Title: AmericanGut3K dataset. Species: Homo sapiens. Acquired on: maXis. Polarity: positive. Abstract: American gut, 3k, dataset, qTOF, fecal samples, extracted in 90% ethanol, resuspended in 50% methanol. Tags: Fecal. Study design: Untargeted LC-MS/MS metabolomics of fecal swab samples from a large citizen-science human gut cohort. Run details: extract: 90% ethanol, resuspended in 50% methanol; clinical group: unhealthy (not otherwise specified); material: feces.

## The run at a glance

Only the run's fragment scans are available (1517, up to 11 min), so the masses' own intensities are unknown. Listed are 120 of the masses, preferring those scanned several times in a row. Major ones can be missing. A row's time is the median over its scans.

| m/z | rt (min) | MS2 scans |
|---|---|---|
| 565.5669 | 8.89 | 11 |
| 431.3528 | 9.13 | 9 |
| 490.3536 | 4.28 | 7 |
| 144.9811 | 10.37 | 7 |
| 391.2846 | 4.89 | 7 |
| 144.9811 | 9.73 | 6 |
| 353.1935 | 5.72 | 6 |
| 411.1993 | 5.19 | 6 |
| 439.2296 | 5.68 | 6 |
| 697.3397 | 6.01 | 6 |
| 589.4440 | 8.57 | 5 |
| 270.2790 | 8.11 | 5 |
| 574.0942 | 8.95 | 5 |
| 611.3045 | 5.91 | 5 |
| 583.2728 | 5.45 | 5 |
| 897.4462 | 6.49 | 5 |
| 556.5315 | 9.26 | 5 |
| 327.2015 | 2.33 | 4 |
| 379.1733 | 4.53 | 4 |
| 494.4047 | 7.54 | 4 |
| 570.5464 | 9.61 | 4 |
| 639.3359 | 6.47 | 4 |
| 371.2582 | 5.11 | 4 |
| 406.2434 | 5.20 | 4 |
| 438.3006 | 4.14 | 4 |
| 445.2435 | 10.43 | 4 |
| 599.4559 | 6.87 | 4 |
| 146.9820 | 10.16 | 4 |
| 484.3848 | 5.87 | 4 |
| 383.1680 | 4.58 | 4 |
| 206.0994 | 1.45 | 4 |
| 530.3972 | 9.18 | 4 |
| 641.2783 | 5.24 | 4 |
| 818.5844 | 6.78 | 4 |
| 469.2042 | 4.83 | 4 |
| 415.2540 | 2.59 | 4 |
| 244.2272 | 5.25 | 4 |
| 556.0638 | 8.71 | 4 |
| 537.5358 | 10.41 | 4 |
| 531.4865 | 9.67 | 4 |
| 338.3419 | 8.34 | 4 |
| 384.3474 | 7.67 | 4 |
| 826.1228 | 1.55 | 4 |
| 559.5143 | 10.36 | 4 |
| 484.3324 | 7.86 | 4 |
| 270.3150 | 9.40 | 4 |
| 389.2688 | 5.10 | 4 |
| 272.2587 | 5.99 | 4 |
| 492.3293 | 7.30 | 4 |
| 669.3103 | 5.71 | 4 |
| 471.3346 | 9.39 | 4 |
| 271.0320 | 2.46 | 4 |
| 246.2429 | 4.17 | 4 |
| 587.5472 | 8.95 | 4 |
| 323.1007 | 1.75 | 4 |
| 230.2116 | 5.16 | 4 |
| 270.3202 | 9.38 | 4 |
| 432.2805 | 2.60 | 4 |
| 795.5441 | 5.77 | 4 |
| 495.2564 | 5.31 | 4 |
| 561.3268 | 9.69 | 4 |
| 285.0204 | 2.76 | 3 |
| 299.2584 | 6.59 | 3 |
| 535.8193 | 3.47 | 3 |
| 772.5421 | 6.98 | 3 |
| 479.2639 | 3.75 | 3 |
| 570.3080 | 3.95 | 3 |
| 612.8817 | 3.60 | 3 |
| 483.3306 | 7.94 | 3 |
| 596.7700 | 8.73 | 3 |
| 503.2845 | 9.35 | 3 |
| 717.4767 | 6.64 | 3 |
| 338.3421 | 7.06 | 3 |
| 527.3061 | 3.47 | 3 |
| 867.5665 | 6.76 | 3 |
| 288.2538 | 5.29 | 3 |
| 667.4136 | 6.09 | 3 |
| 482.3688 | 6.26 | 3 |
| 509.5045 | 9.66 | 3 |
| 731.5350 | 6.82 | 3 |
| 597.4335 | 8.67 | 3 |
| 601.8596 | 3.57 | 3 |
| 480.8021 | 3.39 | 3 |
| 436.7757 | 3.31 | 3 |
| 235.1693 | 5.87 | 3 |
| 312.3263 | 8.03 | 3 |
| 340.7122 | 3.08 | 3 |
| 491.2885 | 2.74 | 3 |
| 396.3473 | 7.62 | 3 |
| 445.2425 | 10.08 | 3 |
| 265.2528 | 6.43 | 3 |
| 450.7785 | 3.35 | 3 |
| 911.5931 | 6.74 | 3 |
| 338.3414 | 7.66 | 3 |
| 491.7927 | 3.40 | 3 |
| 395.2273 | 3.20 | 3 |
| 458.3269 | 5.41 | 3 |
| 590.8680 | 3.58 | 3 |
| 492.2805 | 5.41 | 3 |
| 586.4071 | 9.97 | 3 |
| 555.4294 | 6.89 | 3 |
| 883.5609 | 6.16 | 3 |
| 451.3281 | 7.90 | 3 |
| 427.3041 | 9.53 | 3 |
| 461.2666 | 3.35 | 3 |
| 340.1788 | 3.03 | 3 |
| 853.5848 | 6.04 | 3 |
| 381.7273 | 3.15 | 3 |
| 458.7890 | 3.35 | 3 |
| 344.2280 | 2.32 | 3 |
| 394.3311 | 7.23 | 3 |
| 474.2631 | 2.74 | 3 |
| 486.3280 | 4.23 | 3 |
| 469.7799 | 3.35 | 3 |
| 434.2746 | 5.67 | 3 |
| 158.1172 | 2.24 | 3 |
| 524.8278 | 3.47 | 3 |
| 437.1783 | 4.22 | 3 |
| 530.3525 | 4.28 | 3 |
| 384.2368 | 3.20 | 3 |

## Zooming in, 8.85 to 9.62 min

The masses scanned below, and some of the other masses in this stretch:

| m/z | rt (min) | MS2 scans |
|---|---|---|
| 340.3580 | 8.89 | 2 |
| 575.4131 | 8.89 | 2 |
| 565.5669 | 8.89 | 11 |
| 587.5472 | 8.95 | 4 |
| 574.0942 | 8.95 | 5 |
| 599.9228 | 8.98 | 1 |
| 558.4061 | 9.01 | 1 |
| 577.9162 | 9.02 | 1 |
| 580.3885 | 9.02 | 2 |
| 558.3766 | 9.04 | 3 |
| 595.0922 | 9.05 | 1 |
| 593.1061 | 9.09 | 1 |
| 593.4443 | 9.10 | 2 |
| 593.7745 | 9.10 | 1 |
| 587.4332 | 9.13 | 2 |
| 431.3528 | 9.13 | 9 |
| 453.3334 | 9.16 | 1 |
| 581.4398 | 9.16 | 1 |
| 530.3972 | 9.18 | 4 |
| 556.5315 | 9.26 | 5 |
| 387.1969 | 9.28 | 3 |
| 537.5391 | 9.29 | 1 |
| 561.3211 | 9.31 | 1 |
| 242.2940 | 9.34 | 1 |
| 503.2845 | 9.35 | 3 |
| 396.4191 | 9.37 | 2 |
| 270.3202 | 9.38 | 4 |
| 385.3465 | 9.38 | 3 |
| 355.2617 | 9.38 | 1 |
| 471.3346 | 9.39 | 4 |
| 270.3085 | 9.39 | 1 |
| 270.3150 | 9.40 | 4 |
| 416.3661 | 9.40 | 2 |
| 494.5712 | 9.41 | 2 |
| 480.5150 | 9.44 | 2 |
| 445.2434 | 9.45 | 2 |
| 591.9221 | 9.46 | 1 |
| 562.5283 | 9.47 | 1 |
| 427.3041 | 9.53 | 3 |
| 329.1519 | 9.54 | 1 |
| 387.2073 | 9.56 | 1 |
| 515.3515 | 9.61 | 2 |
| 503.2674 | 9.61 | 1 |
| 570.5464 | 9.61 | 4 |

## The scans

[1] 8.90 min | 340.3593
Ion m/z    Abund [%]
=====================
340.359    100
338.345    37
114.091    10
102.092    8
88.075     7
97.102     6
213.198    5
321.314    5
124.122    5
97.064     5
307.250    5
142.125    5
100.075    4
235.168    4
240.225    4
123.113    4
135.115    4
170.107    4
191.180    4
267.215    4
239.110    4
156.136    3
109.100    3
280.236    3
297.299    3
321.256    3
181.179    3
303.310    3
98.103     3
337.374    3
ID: Ion formula probably C22H46NO+. A better scan would help confirm this.

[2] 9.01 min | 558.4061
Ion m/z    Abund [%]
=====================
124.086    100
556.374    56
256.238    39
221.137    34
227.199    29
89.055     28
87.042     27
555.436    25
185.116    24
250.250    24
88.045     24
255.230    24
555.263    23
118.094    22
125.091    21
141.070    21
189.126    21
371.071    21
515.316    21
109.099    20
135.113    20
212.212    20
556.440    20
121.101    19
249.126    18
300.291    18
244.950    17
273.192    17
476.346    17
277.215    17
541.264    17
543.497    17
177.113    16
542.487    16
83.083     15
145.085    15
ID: Low-mass fragments fit 141.070 C11H9+, 135.113 C5H15N2O2+, 124.086 C6H10N3+, 121.101 C9H13+.

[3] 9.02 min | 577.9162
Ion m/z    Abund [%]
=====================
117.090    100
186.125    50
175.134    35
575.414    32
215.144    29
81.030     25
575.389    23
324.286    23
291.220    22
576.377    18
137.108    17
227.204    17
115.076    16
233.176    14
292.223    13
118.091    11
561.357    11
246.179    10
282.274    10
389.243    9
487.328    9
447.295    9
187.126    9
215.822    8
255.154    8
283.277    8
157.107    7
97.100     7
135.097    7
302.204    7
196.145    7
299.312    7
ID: Low-mass fragments fit 157.107 C6H13N4O+, 137.108 C8H13N2+, 115.076 C6H11O2+, 97.100 C7H13+.

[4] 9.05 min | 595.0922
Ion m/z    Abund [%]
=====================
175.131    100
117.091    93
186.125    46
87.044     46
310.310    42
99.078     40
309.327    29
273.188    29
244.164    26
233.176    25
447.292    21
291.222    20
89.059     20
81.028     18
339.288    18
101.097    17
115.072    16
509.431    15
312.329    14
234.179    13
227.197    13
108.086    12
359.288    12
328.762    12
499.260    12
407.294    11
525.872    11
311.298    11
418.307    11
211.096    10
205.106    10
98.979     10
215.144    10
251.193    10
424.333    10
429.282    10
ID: Low-mass fragments fit 117.091 C6H13O2+, 101.097 C6H13O+, 89.059 C4H9O2+, 87.044 C4H7O2+. Candidate ion formulas, none certain: C19H24N4O16P+ 0.13.

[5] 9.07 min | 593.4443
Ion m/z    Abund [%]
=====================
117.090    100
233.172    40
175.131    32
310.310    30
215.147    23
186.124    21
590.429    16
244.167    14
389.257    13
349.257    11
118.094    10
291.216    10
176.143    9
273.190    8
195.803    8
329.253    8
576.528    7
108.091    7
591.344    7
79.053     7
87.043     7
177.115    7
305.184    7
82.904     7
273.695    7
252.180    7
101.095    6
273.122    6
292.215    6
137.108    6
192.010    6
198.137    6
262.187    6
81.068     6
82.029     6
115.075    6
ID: Low-mass fragments fit 87.043 C4H7O2+, 82.029 C4H4NO+.

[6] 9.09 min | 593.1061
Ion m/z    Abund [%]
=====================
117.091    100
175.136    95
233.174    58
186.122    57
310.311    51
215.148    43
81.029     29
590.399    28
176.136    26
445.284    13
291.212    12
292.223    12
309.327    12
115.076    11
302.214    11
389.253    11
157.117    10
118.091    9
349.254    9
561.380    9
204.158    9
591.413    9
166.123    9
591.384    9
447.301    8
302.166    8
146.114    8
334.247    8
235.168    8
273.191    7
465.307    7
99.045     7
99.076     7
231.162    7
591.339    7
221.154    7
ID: Low-mass fragments fit 166.123 C10H16NO+, 115.076 C6H11O2+, 99.045 C5H7O2+.

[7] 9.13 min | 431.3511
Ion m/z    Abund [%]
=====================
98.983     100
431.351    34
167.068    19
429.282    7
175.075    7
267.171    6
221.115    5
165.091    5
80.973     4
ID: The ion is C28H47O3+. A better scan would help confirm this. Much of the strong signal is not assigned to this ion.

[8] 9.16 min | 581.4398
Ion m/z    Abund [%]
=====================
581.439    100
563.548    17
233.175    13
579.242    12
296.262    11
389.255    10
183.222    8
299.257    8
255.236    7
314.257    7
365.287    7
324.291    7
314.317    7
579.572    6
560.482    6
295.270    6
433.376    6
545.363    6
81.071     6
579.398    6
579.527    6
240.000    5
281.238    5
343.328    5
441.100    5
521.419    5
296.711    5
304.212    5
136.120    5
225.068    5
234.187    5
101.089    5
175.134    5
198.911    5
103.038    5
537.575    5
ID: Precursor loses C2H4O2 to 521.419. Ion formula probably C32H62NaO7+. A better scan would help confirm this.

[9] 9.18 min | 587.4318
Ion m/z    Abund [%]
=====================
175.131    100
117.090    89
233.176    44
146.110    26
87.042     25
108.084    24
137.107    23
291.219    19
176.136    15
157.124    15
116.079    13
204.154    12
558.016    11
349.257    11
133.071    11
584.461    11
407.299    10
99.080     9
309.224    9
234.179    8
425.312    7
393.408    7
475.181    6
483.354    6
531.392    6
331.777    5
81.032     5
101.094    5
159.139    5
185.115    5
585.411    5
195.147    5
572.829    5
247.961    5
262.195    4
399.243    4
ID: Ion formula probably C36H59O6+. A better scan would help confirm this.

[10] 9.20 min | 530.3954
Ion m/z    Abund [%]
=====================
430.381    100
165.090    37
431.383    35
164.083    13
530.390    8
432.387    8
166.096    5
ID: Ion formula probably C34H53NNaO2+. This ion alone may not settle the call.

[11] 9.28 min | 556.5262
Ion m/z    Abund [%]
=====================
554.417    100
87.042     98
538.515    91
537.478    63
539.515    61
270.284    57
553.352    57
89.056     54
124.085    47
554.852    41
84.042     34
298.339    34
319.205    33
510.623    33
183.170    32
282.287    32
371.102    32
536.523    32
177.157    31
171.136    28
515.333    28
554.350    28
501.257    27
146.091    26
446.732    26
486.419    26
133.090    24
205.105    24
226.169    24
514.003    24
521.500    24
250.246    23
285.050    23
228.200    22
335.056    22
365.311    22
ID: Precursor loses H2O to 538.515. Ion formula probably C34H70NO4+. A better scan would help confirm this. Much of the strong signal is not assigned to this ion.

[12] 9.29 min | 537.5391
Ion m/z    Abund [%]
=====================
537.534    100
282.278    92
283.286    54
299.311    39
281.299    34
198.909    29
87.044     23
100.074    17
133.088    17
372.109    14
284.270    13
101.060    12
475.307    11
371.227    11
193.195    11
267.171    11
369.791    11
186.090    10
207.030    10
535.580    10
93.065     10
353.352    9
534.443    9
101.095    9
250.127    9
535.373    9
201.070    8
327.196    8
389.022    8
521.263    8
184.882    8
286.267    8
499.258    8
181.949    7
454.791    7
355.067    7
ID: Ion formula probably C34H69N2O2+. A better scan would help confirm this.
Chance of each structure for C34H68N2O2 [M+H]+:
  N-[2-(hexadecanoylamino)ethyl]hexadecanamide, CCCCCCCCCCCCCCCC(=O)NCCNC(=O)CCCCCCCCCCCCCCC: 0.21
  2-hexyl-N-[2-(2-hexyldecanoylamino)ethyl]decanamide, CCCCCCCCC(CCCCCC)C(=O)NCCNC(=O)C(CCCCCC)CCCCCCCC: 0.03
  something else: 0.76

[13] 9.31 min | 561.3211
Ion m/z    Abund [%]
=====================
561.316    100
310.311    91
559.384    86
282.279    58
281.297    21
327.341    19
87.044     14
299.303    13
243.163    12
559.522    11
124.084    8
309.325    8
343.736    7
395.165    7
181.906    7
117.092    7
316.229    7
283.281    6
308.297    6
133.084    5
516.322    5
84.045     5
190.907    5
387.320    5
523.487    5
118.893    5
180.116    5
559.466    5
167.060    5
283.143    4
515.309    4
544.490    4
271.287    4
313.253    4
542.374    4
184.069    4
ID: Low-mass fragments fit 87.044 C4H7O2+, 84.045 C4H6NO+.

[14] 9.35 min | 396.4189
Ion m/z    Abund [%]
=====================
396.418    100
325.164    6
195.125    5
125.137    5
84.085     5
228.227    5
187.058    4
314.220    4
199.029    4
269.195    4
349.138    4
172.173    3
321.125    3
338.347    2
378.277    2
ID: Ion formula probably C26H54NO+. A better scan would help confirm this.

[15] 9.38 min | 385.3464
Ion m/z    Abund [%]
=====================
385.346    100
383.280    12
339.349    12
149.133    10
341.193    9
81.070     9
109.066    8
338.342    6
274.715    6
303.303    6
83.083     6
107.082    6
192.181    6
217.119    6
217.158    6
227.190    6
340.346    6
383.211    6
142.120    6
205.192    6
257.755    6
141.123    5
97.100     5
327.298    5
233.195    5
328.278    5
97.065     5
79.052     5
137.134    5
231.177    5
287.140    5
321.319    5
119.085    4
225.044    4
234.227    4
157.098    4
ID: Ion formula probably C27H45O+.

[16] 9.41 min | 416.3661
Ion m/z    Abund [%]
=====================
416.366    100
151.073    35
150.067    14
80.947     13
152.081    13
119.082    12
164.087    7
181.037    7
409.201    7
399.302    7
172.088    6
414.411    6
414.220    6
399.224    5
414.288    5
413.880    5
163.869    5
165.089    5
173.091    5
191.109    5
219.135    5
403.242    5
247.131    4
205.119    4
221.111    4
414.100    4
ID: Low-mass fragments fit 173.091 C7H13N2O3+, 152.081 C7H10N3O+.

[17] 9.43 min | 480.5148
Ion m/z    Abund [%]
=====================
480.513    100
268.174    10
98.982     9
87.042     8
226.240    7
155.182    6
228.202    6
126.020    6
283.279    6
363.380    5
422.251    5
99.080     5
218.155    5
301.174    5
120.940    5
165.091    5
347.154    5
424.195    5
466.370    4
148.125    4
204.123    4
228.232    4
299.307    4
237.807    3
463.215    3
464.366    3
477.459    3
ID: Ion formula probably C32H66NO+. A better scan would help confirm this.

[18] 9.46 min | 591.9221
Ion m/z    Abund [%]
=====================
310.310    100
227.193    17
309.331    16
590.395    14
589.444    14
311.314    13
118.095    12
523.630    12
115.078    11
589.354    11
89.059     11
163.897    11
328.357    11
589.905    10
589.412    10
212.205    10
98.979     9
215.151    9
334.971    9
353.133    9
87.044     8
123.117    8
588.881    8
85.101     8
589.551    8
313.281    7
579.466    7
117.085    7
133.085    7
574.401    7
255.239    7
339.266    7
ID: Low-mass fragments fit 123.117 C9H15+, 89.059 C4H9O2+, 87.044 C4H7O2+, 85.101 C6H13+.

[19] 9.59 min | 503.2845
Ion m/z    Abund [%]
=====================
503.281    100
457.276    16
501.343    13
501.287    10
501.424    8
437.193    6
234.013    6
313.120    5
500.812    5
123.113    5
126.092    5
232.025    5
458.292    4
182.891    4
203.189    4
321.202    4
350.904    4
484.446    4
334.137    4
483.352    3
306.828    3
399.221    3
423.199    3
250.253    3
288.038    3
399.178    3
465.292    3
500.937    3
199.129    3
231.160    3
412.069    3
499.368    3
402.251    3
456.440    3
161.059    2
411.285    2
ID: Precursor loses CH2O2 to 457.276. Low-mass fragments fit 126.092 C7H12NO+.

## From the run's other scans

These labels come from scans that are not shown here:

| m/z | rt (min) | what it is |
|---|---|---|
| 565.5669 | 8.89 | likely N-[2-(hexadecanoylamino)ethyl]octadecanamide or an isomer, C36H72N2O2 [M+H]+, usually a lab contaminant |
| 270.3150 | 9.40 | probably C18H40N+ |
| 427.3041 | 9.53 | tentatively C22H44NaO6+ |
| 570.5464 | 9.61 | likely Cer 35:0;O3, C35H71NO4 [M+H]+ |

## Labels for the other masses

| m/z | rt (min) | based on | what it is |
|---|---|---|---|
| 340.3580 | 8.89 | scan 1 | tentatively C22H46NO+ |
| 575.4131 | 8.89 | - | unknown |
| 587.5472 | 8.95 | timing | probably [M+Na]+ of the molecule that gives 565.5669 (likely N-[2-(hexadecanoylamino)ethyl]octadecanamide or an isomer), usually a lab contaminant |
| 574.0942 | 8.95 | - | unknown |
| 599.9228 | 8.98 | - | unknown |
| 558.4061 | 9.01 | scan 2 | unknown |
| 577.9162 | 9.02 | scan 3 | unknown |
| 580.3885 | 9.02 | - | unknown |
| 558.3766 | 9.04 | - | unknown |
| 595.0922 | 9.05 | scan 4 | unknown |
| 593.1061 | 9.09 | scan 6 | unknown |
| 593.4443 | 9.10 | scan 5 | unknown |
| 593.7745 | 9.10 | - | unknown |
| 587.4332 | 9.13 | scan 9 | tentatively C36H59O6+ |
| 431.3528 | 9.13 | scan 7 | probably C28H47O3+ (the spectrum may be mixed) |
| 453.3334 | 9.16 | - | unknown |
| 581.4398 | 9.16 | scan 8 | tentatively C32H62NaO7+ |
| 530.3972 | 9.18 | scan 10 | tentatively C34H53NNaO2+ |
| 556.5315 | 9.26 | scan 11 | tentatively C34H70NO4+ (the spectrum may be mixed) |
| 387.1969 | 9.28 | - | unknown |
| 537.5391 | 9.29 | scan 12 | tentatively C34H69N2O2+ |
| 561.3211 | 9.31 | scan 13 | unknown |
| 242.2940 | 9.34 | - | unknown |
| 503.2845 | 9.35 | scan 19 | unknown |
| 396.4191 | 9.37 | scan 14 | tentatively C26H54NO+ |
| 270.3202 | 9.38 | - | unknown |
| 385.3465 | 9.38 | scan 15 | tentatively C27H45O+ |
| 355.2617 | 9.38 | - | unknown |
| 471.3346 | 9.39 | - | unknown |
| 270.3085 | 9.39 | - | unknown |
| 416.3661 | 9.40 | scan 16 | unknown |
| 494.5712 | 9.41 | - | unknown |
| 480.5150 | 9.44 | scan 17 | tentatively C32H66NO+ |
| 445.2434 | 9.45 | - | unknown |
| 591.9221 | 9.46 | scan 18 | unknown |
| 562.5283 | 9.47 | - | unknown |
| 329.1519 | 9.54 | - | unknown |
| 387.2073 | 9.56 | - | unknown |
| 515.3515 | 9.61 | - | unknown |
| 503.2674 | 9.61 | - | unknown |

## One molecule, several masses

- At 8.89 min, 2 masses probably come from one molecule, likely N-[2-(hexadecanoylamino)ethyl]octadecanamide or an isomer (C36H72N2O2), usually a lab contaminant: 565.5669 [M+H]+ and 587.5472 [M+Na]+.